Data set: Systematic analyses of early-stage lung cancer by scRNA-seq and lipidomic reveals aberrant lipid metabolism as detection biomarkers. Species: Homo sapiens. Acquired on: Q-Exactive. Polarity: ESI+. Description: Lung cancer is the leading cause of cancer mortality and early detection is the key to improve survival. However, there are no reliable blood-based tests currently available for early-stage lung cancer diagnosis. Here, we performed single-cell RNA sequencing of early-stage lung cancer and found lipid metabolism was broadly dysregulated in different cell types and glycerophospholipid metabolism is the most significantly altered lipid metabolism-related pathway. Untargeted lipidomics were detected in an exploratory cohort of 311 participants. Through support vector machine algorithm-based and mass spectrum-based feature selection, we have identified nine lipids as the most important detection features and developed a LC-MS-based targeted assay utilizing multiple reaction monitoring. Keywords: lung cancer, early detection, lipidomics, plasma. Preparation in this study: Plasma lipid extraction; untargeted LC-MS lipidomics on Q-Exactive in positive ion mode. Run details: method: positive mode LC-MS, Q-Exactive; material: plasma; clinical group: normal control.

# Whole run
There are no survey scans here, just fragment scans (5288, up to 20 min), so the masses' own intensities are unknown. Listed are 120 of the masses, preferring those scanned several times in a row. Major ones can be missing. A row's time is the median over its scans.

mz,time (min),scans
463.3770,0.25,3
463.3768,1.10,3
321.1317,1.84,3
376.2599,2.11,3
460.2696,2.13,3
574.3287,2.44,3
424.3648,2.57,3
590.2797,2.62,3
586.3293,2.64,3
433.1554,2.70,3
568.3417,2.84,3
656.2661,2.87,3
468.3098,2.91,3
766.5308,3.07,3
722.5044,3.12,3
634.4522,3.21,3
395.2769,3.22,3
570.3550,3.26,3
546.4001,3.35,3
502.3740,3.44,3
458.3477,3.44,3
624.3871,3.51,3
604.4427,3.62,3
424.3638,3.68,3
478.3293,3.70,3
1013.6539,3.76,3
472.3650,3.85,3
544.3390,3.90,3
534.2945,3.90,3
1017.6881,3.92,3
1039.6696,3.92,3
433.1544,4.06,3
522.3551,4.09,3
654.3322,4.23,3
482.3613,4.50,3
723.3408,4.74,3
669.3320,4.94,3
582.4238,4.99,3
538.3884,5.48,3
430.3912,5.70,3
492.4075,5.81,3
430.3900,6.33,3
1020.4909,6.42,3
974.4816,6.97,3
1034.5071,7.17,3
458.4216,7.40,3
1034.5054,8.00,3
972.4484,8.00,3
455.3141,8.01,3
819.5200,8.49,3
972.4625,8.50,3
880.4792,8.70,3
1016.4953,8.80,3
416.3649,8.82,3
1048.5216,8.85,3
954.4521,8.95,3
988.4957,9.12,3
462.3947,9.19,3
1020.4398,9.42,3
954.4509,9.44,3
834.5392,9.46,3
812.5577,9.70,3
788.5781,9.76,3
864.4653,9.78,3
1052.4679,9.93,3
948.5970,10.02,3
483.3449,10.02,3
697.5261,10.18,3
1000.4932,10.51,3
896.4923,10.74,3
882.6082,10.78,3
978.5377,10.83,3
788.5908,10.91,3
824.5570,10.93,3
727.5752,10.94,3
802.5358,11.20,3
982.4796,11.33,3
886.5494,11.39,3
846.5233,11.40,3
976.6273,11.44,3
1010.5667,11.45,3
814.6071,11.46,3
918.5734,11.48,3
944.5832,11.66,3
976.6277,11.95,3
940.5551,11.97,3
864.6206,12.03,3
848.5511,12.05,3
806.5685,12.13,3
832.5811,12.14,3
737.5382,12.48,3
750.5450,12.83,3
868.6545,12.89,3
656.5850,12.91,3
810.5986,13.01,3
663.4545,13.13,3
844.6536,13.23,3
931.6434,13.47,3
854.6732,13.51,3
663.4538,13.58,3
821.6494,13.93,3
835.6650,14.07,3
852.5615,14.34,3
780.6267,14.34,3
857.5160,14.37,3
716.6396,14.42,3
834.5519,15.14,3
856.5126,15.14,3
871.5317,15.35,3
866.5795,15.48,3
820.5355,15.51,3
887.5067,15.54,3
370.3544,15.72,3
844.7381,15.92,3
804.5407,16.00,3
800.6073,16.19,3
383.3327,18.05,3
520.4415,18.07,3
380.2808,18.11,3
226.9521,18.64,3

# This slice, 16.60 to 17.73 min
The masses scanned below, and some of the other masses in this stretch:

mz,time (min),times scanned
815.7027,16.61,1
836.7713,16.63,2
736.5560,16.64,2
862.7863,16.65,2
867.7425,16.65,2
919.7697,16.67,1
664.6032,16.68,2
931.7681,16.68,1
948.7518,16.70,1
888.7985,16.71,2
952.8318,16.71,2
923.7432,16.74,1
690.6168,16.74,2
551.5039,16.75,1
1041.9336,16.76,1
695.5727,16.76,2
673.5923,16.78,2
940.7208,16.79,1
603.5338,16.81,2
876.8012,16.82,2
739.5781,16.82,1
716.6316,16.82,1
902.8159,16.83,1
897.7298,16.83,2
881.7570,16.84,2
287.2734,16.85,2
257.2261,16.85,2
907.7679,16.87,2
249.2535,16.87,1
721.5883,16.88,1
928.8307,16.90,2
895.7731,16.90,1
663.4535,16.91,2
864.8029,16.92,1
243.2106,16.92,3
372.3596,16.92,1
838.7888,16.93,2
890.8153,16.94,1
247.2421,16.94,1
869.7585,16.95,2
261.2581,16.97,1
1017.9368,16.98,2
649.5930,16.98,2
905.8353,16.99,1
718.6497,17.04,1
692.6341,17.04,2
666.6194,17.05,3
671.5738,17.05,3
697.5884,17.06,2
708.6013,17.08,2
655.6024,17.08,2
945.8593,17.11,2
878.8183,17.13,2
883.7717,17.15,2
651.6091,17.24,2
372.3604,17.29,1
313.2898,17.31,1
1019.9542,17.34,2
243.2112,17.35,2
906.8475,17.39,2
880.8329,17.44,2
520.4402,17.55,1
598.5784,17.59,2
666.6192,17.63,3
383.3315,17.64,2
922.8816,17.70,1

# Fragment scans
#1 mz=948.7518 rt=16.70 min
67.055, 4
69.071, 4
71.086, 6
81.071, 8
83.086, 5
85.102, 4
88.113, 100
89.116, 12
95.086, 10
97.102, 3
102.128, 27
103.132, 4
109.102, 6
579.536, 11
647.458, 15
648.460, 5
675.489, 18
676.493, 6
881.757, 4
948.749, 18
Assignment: Fragments with one fitting formula: 109.102 C8H13+, 102.128 C6H16N+, 95.086 C7H11+, 88.113 C5H14N+, 81.071 C6H9+, 71.086 C5H11+. Formula: undetermined. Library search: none.

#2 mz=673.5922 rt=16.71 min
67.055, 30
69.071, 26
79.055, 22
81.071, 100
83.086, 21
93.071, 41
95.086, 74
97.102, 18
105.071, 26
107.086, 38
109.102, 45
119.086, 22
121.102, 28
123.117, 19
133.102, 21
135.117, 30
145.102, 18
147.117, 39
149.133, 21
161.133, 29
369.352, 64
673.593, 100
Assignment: Probably CE 20:4, C47H76O2, as [M+H]+.
Fragment ions: 67.055: C5H7+; 69.071: C5H9+; 79.055: C6H7+; 81.071: C6H9+; 83.086: C6H11+; 93.071: C7H9+; 95.086: C7H11+; 97.102: C7H13+; 105.071: C8H9+; 107.086: C8H11+; 109.102: C8H13+; 119.086: C9H11+; 121.102: C9H13+; 123.117: C9H15+; 133.102: C10H13+; 135.117: C10H15+; 145.102: C11H13+; 147.117: C11H15+; 149.133: C11H17+; 161.133: C12H17+; 369.352: C27H45+; 673.593: C47H77O2+ precursor

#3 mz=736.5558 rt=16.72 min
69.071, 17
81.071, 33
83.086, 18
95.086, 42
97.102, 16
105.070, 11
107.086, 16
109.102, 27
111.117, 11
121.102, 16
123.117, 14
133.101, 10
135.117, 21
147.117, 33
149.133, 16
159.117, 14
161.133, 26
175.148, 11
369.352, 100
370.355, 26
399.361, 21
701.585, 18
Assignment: Fragments with one fitting formula: 149.133 C11H17+, 121.102 C9H13+, 111.117 C8H15+, 109.102 C8H13+, 107.086 C8H11+, 105.070 C8H9+, 97.102 C7H13+, 95.086 C7H11+, 83.086 C6H11+, 81.071 C6H9+, 69.071 C5H9+. Formula: undetermined. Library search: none.

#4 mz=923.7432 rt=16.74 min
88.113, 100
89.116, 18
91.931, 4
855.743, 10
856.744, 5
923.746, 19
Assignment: Best ion formula, uncertain: C57H104KO6+. This ion alone may not settle the call. Much of the strong signal is not assigned to this ion.

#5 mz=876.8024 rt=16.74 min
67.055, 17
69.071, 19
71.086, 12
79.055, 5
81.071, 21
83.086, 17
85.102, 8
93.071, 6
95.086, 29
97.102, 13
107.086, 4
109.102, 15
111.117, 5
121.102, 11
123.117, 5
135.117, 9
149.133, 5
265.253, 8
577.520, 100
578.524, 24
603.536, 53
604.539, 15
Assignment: Lipid: TG 52:2 (C55H102O6, [M+NH4]+).
Fragment ions: 67.055: C5H7+; 69.071: C5H9+; 71.086: C5H11+; 79.055: C6H7+; 81.071: C6H9+; 83.086: C6H11+; 85.102: C6H13+; 93.071: C7H9+; 95.086: C7H11+; 97.102: C7H13+; 109.102: C8H13+; 111.117: C8H15+; 121.102: C9H13+; 123.117: C9H15+; 135.117: C10H15+; 149.133: C11H17+; 265.253: C18H33O+; 577.520: C37H69O4+; 603.536: C39H71O4+

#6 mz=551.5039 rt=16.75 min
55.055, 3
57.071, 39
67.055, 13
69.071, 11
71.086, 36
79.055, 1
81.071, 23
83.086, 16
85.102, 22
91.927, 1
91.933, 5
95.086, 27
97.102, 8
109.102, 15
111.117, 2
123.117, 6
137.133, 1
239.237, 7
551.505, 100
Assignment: Best ion formula, uncertain: C35H67O4+.
Fragment ions: 55.055: C4H7+; 57.071: C4H9+; 67.055: C5H7+; 69.071: C5H9+; 71.086: C5H11+; 81.071: C6H9+; 83.086: C6H11+; 85.102: C6H13+; 95.086: C7H11+; 97.102: C7H13+; 109.102: C8H13+; 111.117: C8H15+; 123.117: C9H15+; 239.237: C16H31O+; 551.505: C35H67O4+ precursor

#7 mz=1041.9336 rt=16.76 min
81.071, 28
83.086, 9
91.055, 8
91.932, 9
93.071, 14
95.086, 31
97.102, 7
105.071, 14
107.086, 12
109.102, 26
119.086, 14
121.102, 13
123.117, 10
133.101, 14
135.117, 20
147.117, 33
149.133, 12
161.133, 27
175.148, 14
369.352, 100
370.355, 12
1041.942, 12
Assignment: Fragments with one fitting formula: 109.102 C8H13+, 107.086 C8H11+, 105.071 C8H9+, 97.102 C7H13+, 95.086 C7H11+, 93.071 C7H9+, 91.055 C7H7+, 83.086 C6H11+, 81.071 C6H9+. Formula: undetermined. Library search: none.

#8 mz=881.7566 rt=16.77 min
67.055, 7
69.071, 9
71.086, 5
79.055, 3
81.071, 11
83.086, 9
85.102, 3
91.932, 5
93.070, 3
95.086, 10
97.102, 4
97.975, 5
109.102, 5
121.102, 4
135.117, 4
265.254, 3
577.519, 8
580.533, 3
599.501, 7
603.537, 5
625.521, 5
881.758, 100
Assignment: Appears at about the same time as scan 5, and the two masses fit one molecule, C55H102O6, as [M+NH4]+ there and [M+Na]+ here. That would make the ion C55H102NaO6+.
Fragment ions: 67.055: C5H7+; 69.071: C5H9+; 71.086: C5H11+; 79.055: C6H7+; 81.071: C6H9+; 83.086: C6H11+; 85.102: C6H13+; 93.070: C7H9+; 95.086: C7H11+; 97.102: C7H13+; 109.102: C8H13+; 121.102: C9H13+; 135.117: C10H15+; 599.501: C37H68NaO4+; 625.521: C39H70NaO4+; 881.758: C55H102NaO6+ precursor

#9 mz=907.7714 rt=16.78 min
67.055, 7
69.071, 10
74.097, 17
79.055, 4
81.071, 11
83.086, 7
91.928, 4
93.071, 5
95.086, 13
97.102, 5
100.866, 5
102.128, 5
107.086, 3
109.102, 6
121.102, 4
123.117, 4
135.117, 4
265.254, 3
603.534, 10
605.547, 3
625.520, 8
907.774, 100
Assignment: Composition C57H104NaO6+; not identified further. Class: Glycerolipids.
Fragment ions: 67.055: C5H7+; 69.071: C5H9+; 79.055: C6H7+; 81.071: C6H9+; 83.086: C6H11+; 93.071: C7H9+; 95.086: C7H11+; 97.102: C7H13+; 107.086: C8H11+; 109.102: C8H13+; 121.102: C9H13+; 123.117: C9H15+; 135.117: C10H15+; 605.547: C37H74NaO4+; 907.774: C57H104NaO6+ precursor

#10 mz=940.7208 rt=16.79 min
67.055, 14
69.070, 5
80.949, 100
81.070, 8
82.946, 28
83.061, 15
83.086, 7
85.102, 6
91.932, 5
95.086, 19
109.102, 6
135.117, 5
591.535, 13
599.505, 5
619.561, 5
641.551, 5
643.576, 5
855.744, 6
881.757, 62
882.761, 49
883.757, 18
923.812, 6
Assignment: Fragments with one fitting formula: 109.102 C8H13+, 95.086 C7H11+, 85.102 C6H13+, 83.086 C6H11+, 83.061 C4H7N2+, 81.070 C6H9+, 67.055 C5H7+. Formula: undetermined. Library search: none.

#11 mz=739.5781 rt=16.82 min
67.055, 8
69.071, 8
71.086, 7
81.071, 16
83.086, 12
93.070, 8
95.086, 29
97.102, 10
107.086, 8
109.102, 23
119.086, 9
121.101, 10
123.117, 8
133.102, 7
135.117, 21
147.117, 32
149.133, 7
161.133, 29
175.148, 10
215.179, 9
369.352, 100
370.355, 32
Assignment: Tentatively the lipid CE 22:4 (C49H80O2, [M+K]+). This ion alone may not settle the call.
Fragment ions: 67.055: C5H7+; 69.071: C5H9+; 71.086: C5H11+; 81.071: C6H9+; 83.086: C6H11+; 93.070: C7H9+; 95.086: C7H11+; 97.102: C7H13+; 107.086: C8H11+; 109.102: C8H13+; 119.086: C9H11+; 121.101: C9H13+; 123.117: C9H15+; 133.102: C10H13+; 135.117: C10H15+; 147.117: C11H15+; 149.133: C11H17+; 161.133: C12H17+; 175.148: C13H19+; 215.179: C16H23+; 369.352: C27H45+

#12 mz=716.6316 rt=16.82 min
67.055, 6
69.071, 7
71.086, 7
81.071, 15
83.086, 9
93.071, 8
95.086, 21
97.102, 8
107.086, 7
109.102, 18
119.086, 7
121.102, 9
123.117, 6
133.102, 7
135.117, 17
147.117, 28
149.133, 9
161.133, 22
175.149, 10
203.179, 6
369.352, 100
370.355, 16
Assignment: cholesteryl ester; CE 22:5; C49H78O2; [M+NH4]+.
Fragment ions: 67.055: C5H7+; 69.071: C5H9+; 71.086: C5H11+; 81.071: C6H9+; 83.086: C6H11+; 93.071: C7H9+; 95.086: C7H11+; 97.102: C7H13+; 107.086: C8H11+; 109.102: C8H13+; 119.086: C9H11+; 121.102: C9H13+; 123.117: C9H15+; 133.102: C10H13+; 135.117: C10H15+; 147.117: C11H15+; 149.133: C11H17+; 161.133: C12H17+; 175.149: C13H19+; 203.179: C15H23+; 369.352: C27H45+

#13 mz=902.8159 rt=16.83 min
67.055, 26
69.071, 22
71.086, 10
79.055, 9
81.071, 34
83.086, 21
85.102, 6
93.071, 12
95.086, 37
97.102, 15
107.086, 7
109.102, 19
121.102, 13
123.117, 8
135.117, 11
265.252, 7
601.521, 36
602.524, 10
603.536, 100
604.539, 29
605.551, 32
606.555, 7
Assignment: Level 3: TG 54:3 | C57H104O6 | [M+NH4]+.
Fragment ions: 67.055: C5H7+; 69.071: C5H9+; 71.086: C5H11+; 79.055: C6H7+; 81.071: C6H9+; 83.086: C6H11+; 85.102: C6H13+; 93.071: C7H9+; 95.086: C7H11+; 97.102: C7H13+; 107.086: C8H11+; 109.102: C8H13+; 121.102: C9H13+; 123.117: C9H15+; 135.117: C10H15+; 265.252: C18H33O+; 601.521: C39H69O4+; 603.536: C39H71O4+; 605.551: C39H73O4+

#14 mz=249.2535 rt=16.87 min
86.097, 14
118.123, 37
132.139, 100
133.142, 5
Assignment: Fragments with one fitting formula: 132.139 C7H18NO+, 118.123 C6H16NO+. Formula: undetermined. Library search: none.

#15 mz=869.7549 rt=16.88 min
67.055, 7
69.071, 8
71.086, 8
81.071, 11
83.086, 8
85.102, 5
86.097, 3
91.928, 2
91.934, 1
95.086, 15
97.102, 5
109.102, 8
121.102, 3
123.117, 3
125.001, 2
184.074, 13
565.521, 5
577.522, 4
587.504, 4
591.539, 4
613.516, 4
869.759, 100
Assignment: Fragments with one fitting formula: 123.117 C9H15+, 121.102 C9H13+, 109.102 C8H13+, 97.102 C7H13+, 95.086 C7H11+, 86.097 C5H12N+, 85.102 C6H13+, 83.086 C6H11+, 81.071 C6H9+, 71.086 C5H11+, 69.071 C5H9+, 67.055 C5H7+. Formula: undetermined. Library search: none.

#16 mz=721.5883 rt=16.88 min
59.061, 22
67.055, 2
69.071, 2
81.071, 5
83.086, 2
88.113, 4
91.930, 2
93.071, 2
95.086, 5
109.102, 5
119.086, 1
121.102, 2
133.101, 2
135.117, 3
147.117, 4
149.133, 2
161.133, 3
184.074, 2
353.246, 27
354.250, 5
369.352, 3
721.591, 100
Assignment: Comes out with scan 12, and the two masses fit one molecule, C49H78O2, as [M+NH4]+ there and [M+Na]+ here. Tentatively the lipid CE 22:5 (C49H78O2, [M+Na]+).
Fragment ions: 67.055: C5H7+; 69.071: C5H9+; 81.071: C6H9+; 83.086: C6H11+; 93.071: C7H9+; 95.086: C7H11+; 109.102: C8H13+; 119.086: C9H11+; 121.102: C9H13+; 133.101: C10H13+; 135.117: C10H15+; 147.117: C11H15+; 149.133: C11H17+; 161.133: C12H17+; 353.246: C22H34NaO2+; 721.591: C49H78NaO2+ precursor

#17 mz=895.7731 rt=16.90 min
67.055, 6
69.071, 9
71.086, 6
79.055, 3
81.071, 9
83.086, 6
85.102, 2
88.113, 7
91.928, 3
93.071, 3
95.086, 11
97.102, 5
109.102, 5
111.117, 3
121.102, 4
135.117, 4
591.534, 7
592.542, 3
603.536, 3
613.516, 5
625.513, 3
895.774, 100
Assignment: Best ion formula, uncertain: C56H104NaO6+.
Fragment ions: 67.055: C5H7+; 69.071: C5H9+; 71.086: C5H11+; 79.055: C6H7+; 81.071: C6H9+; 83.086: C6H11+; 85.102: C6H13+; 93.071: C7H9+; 95.086: C7H11+; 97.102: C7H13+; 109.102: C8H13+; 111.117: C8H15+; 121.102: C9H13+; 135.117: C10H15+; 613.516: C38H70NaO4+; 895.774: C56H104NaO6+ precursor

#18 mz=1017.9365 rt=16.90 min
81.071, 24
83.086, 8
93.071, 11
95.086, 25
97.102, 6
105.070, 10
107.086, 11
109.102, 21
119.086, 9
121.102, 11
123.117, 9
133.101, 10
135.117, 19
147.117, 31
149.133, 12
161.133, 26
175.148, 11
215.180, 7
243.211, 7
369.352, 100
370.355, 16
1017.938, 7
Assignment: Fragments with one fitting formula: 109.102 C8H13+, 107.086 C8H11+, 105.070 C8H9+, 97.102 C7H13+, 95.086 C7H11+, 93.071 C7H9+, 83.086 C6H11+, 81.071 C6H9+. Formula: undetermined. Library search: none.

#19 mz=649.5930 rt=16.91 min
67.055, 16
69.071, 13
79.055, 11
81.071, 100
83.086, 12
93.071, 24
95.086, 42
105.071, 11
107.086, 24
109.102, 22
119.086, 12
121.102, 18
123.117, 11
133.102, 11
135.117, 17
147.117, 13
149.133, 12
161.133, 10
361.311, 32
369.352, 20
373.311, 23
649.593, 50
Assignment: Tentatively the lipid CE 18:2 (C45H76O2, [M+H]+).
Fragment ions: 67.055: C5H7+; 69.071: C5H9+; 79.055: C6H7+; 81.071: C6H9+; 83.086: C6H11+; 93.071: C7H9+; 95.086: C7H11+; 105.071: C8H9+; 107.086: C8H11+; 109.102: C8H13+; 119.086: C9H11+; 121.102: C9H13+; 123.117: C9H15+; 133.102: C10H13+; 135.117: C10H15+; 147.117: C11H15+; 149.133: C11H17+; 161.133: C12H17+; 361.311: C24H41O2+; 369.352: C27H45+; 373.311: C25H41O2+; 649.593: C45H77O2+ precursor

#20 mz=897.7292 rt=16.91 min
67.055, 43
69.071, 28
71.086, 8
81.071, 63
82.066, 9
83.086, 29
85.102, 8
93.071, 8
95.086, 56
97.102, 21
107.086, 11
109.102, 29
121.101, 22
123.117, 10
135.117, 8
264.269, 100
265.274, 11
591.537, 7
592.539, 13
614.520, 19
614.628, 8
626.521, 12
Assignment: Elutes with scan 5, and the two masses fit one molecule, C55H102O6, as [M+NH4]+ there and [M+K]+ here. So this ion is probably C55H102KO6+.
Fragment ions: 67.055: C5H7+; 69.071: C5H9+; 71.086: C5H11+; 81.071: C6H9+; 83.086: C6H11+; 85.102: C6H13+; 93.071: C7H9+; 95.086: C7H11+; 97.102: C7H13+; 107.086: C8H11+; 109.102: C8H13+; 121.101: C9H13+; 123.117: C9H15+; 135.117: C10H15+; 591.537: C38H71O4+

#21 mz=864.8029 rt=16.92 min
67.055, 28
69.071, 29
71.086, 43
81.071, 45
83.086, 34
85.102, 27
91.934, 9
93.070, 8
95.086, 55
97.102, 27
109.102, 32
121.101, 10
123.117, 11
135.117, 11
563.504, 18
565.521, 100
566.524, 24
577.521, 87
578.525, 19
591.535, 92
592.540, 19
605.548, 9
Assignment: Level 3: TG 51:1 | C54H102O6 | [M+NH4]+.
Fragment ions: 67.055: C5H7+; 69.071: C5H9+; 71.086: C5H11+; 81.071: C6H9+; 83.086: C6H11+; 85.102: C6H13+; 93.070: C7H9+; 95.086: C7H11+; 97.102: C7H13+; 109.102: C8H13+; 121.101: C9H13+; 123.117: C9H15+; 135.117: C10H15+; 563.504: C36H67O4+; 565.521: C36H69O4+; 577.521: C37H69O4+; 591.535: C38H71O4+

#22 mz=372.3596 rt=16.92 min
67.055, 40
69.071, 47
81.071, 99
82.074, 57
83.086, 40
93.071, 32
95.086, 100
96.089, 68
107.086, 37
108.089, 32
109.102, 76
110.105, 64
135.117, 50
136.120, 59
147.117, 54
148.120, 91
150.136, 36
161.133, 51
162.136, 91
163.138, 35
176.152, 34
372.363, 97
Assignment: Fragments with one fitting formula: 109.102 C8H13+, 107.086 C8H11+, 95.086 C7H11+, 93.071 C7H9+, 83.086 C6H11+, 81.071 C6H9+, 69.071 C5H9+, 67.055 C5H7+. Formula: undetermined. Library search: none.

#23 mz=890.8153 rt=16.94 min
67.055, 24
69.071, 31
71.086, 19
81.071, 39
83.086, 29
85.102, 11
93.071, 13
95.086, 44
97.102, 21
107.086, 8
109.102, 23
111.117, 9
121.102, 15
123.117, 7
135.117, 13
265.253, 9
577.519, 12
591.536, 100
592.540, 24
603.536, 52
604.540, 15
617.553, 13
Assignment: [M+NH4]+ of TG 53:2, C56H104O6 (rule-based lipid annotation).
Fragment ions: 67.055: C5H7+; 69.071: C5H9+; 71.086: C5H11+; 81.071: C6H9+; 83.086: C6H11+; 85.102: C6H13+; 93.071: C7H9+; 95.086: C7H11+; 97.102: C7H13+; 107.086: C8H11+; 109.102: C8H13+; 111.117: C8H15+; 121.102: C9H13+; 123.117: C9H15+; 135.117: C10H15+; 265.253: C18H33O+; 577.519: C37H69O4+; 591.536: C38H71O4+; 603.536: C39H71O4+; 617.553: C40H73O4+

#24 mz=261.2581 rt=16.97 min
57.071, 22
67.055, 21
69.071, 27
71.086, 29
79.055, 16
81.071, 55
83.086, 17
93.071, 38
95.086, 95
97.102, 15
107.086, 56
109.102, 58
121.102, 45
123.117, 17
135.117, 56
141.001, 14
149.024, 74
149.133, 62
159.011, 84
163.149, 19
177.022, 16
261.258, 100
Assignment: Best ion formula, uncertain: C19H33+.
Fragment ions: 57.071: C4H9+; 67.055: C5H7+; 69.071: C5H9+; 71.086: C5H11+; 79.055: C6H7+; 81.071: C6H9+; 83.086: C6H11+; 93.071: C7H9+; 95.086: C7H11+; 97.102: C7H13+; 107.086: C8H11+; 109.102: C8H13+; 121.102: C9H13+; 123.117: C9H15+; 135.117: C10H15+; 149.133: C11H17+; 163.149: C12H19+ loss of C7H14; 261.258: C19H33+ precursor

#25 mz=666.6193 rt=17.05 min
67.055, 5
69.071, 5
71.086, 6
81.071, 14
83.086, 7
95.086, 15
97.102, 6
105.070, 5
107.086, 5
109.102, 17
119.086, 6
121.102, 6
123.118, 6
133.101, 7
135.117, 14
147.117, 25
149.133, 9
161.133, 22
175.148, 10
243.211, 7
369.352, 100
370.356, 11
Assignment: Elutes with scan 19, and the two masses fit one molecule, C45H76O2, as [M+H]+ there and [M+NH4]+ here. Level 3: CE 18:2 | C45H76O2 | [M+NH4]+.
Fragment ions: 67.055: C5H7+; 69.071: C5H9+; 71.086: C5H11+; 81.071: C6H9+; 83.086: C6H11+; 95.086: C7H11+; 97.102: C7H13+; 105.070: C8H9+; 107.086: C8H11+; 109.102: C8H13+; 119.086: C9H11+; 121.102: C9H13+; 123.118: C9H15+; 133.101: C10H13+; 135.117: C10H15+; 147.117: C11H15+; 149.133: C11H17+; 161.133: C12H17+; 175.148: C13H19+; 243.211: C18H27+; 369.352: C27H45+

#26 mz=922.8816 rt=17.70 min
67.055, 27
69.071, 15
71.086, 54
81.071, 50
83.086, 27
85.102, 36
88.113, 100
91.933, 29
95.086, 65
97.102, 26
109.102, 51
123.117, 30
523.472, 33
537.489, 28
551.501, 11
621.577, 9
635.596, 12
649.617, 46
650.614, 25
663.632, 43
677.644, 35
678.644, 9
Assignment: Best ion formula, uncertain: C58H116NO6+. Class: Glycerolipids.
Fragment ions: 67.055: C5H7+; 69.071: C5H9+; 71.086: C5H11+; 81.071: C6H9+; 83.086: C6H11+; 85.102: C6H13+; 95.086: C7H11+; 97.102: C7H13+; 109.102: C8H13+; 123.117: C9H15+; 523.472: C33H63O4+; 537.489: C34H65O4+; 635.596: C41H79O4+; 649.617: C42H81O4+; 650.614: C41H80NO4+; 663.632: C43H83O4+; 677.644: C44H85O4+; 678.644: C43H84NO4+

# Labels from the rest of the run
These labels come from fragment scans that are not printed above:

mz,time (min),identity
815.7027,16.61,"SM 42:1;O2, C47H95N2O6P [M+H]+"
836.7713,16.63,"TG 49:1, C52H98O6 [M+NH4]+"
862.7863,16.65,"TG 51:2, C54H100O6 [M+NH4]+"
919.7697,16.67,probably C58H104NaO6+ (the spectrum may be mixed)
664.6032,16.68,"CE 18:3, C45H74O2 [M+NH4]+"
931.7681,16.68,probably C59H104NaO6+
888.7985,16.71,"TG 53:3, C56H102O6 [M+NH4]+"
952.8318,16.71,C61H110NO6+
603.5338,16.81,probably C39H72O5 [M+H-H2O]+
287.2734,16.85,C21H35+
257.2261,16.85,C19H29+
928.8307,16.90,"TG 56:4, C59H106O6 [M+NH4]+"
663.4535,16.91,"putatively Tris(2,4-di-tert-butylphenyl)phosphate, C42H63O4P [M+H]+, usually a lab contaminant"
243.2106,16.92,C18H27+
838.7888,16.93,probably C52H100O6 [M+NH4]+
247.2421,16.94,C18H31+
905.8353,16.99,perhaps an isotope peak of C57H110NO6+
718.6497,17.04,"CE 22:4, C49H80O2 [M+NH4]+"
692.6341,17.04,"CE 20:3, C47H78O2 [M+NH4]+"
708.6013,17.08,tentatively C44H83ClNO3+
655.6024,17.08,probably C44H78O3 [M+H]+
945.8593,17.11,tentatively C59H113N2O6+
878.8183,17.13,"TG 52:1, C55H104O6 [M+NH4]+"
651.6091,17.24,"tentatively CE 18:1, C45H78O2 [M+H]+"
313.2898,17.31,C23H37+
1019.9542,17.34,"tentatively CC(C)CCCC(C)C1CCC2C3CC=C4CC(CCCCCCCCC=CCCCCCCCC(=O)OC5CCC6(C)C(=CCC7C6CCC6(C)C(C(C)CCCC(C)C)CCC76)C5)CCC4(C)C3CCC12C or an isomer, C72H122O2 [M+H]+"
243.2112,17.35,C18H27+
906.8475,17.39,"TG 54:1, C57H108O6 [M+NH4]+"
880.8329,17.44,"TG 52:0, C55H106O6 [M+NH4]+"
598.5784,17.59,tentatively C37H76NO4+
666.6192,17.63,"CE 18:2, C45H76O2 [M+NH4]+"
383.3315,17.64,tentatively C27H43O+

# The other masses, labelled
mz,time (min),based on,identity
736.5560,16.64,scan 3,unlabelled
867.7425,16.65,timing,probably [M+Na]+ of the molecule that gives 862.7863 (TG 51:2)
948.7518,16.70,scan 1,unlabelled
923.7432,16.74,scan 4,tentatively C57H104KO6+ (the spectrum may be mixed)
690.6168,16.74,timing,probably [M+NH4]+ of the molecule that gives 673.5923 (likely CE 20:4)
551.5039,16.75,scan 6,tentatively C35H67O4+
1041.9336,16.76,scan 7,unlabelled
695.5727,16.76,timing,probably [M+Na]+ of the molecule that gives 673.5923 (likely CE 20:4)
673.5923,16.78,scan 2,"likely CE 20:4, C47H76O2 [M+H]+"
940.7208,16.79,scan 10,unlabelled
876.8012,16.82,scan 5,"TG 52:2, C55H102O6 [M+NH4]+"
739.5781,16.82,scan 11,"tentatively CE 22:4, C49H80O2 [M+K]+"
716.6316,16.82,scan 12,"CE 22:5, C49H78O2 [M+NH4]+"
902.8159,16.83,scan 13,"TG 54:3, C57H104O6 [M+NH4]+"
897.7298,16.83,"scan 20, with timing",probably [M+K]+ of the molecule that gives 876.8012 (TG 52:2)
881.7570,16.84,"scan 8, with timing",probably [M+Na]+ of the molecule that gives 876.8012 (TG 52:2)
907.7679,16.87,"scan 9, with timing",probably [M+Na]+ of the molecule that gives 902.8159 (TG 54:3)
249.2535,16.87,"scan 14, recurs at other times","unlabelled (perhaps background, or a peak's tail)"
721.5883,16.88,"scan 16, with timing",probably [M+Na]+ of the molecule that gives 716.6316 (CE 22:5)
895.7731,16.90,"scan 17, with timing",probably [M+Na]+ of the molecule that gives 890.8153 (TG 53:2)
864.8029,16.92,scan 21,"TG 51:1, C54H102O6 [M+NH4]+"
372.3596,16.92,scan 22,unlabelled
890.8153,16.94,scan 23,"TG 53:2, C56H104O6 [M+NH4]+"
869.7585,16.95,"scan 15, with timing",probably [M+Na]+ of the molecule that gives 864.8029 (TG 51:1)
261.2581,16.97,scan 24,tentatively C19H33+
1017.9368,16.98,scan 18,unlabelled
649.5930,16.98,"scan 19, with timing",probably [M+H]+ of the molecule that gives 666.6194 (CE 18:2)
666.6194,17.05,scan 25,"CE 18:2, C45H76O2 [M+NH4]+"
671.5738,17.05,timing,probably [M+Na]+ of the molecule that gives 666.6194 (CE 18:2)
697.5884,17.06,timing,probably [M+Na]+ of the molecule that gives 692.6341 (CE 20:3)
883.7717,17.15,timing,probably [M+Na]+ of the molecule that gives 878.8183 (TG 52:1)
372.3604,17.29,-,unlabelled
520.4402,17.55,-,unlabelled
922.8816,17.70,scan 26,tentatively C58H116NO6+

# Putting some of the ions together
- At 16.65 min, 2 masses probably come from one molecule, TG 51:2 (C54H100O6): 862.7863 [M+NH4]+ and 867.7425 [M+Na]+.
- At 16.78 min, 3 masses probably come from one molecule, likely CE 20:4 (C47H76O2): 673.5923 [M+H]+, 695.5727 [M+Na]+ and 690.6168 [M+NH4]+.
- At 16.82 min, 3 masses probably come from one molecule, TG 52:2 (C55H102O6): 876.8012 [M+NH4]+, 881.7570 [M+Na]+ and 897.7298 [M+K]+.
- At 16.82 min, 2 masses probably come from one molecule, CE 22:5 (C49H78O2): 716.6316 [M+NH4]+ and 721.5883 [M+Na]+.
- At 16.83 min, 2 masses probably come from one molecule, TG 54:3 (C57H104O6): 902.8159 [M+NH4]+ and 907.7679 [M+Na]+.
- At 16.92 min, 2 masses probably come from one molecule, TG 51:1 (C54H102O6): 864.8029 [M+NH4]+ and 869.7585 [M+Na]+.
- At 16.94 min, 2 masses probably come from one molecule, TG 53:2 (C56H104O6): 890.8153 [M+NH4]+ and 895.7731 [M+Na]+.
- At 17.04 min, 2 masses probably come from one molecule, CE 20:3 (C47H78O2): 692.6341 [M+NH4]+ and 697.5884 [M+Na]+.
- At 17.05 min, 3 masses probably come from one molecule, CE 18:2 (C45H76O2): 666.6194 [M+NH4]+, 649.5930 [M+H]+ and 671.5738 [M+Na]+.
- At 17.13 min, 2 masses probably come from one molecule, TG 52:1 (C55H104O6): 878.8183 [M+NH4]+ and 883.7717 [M+Na]+.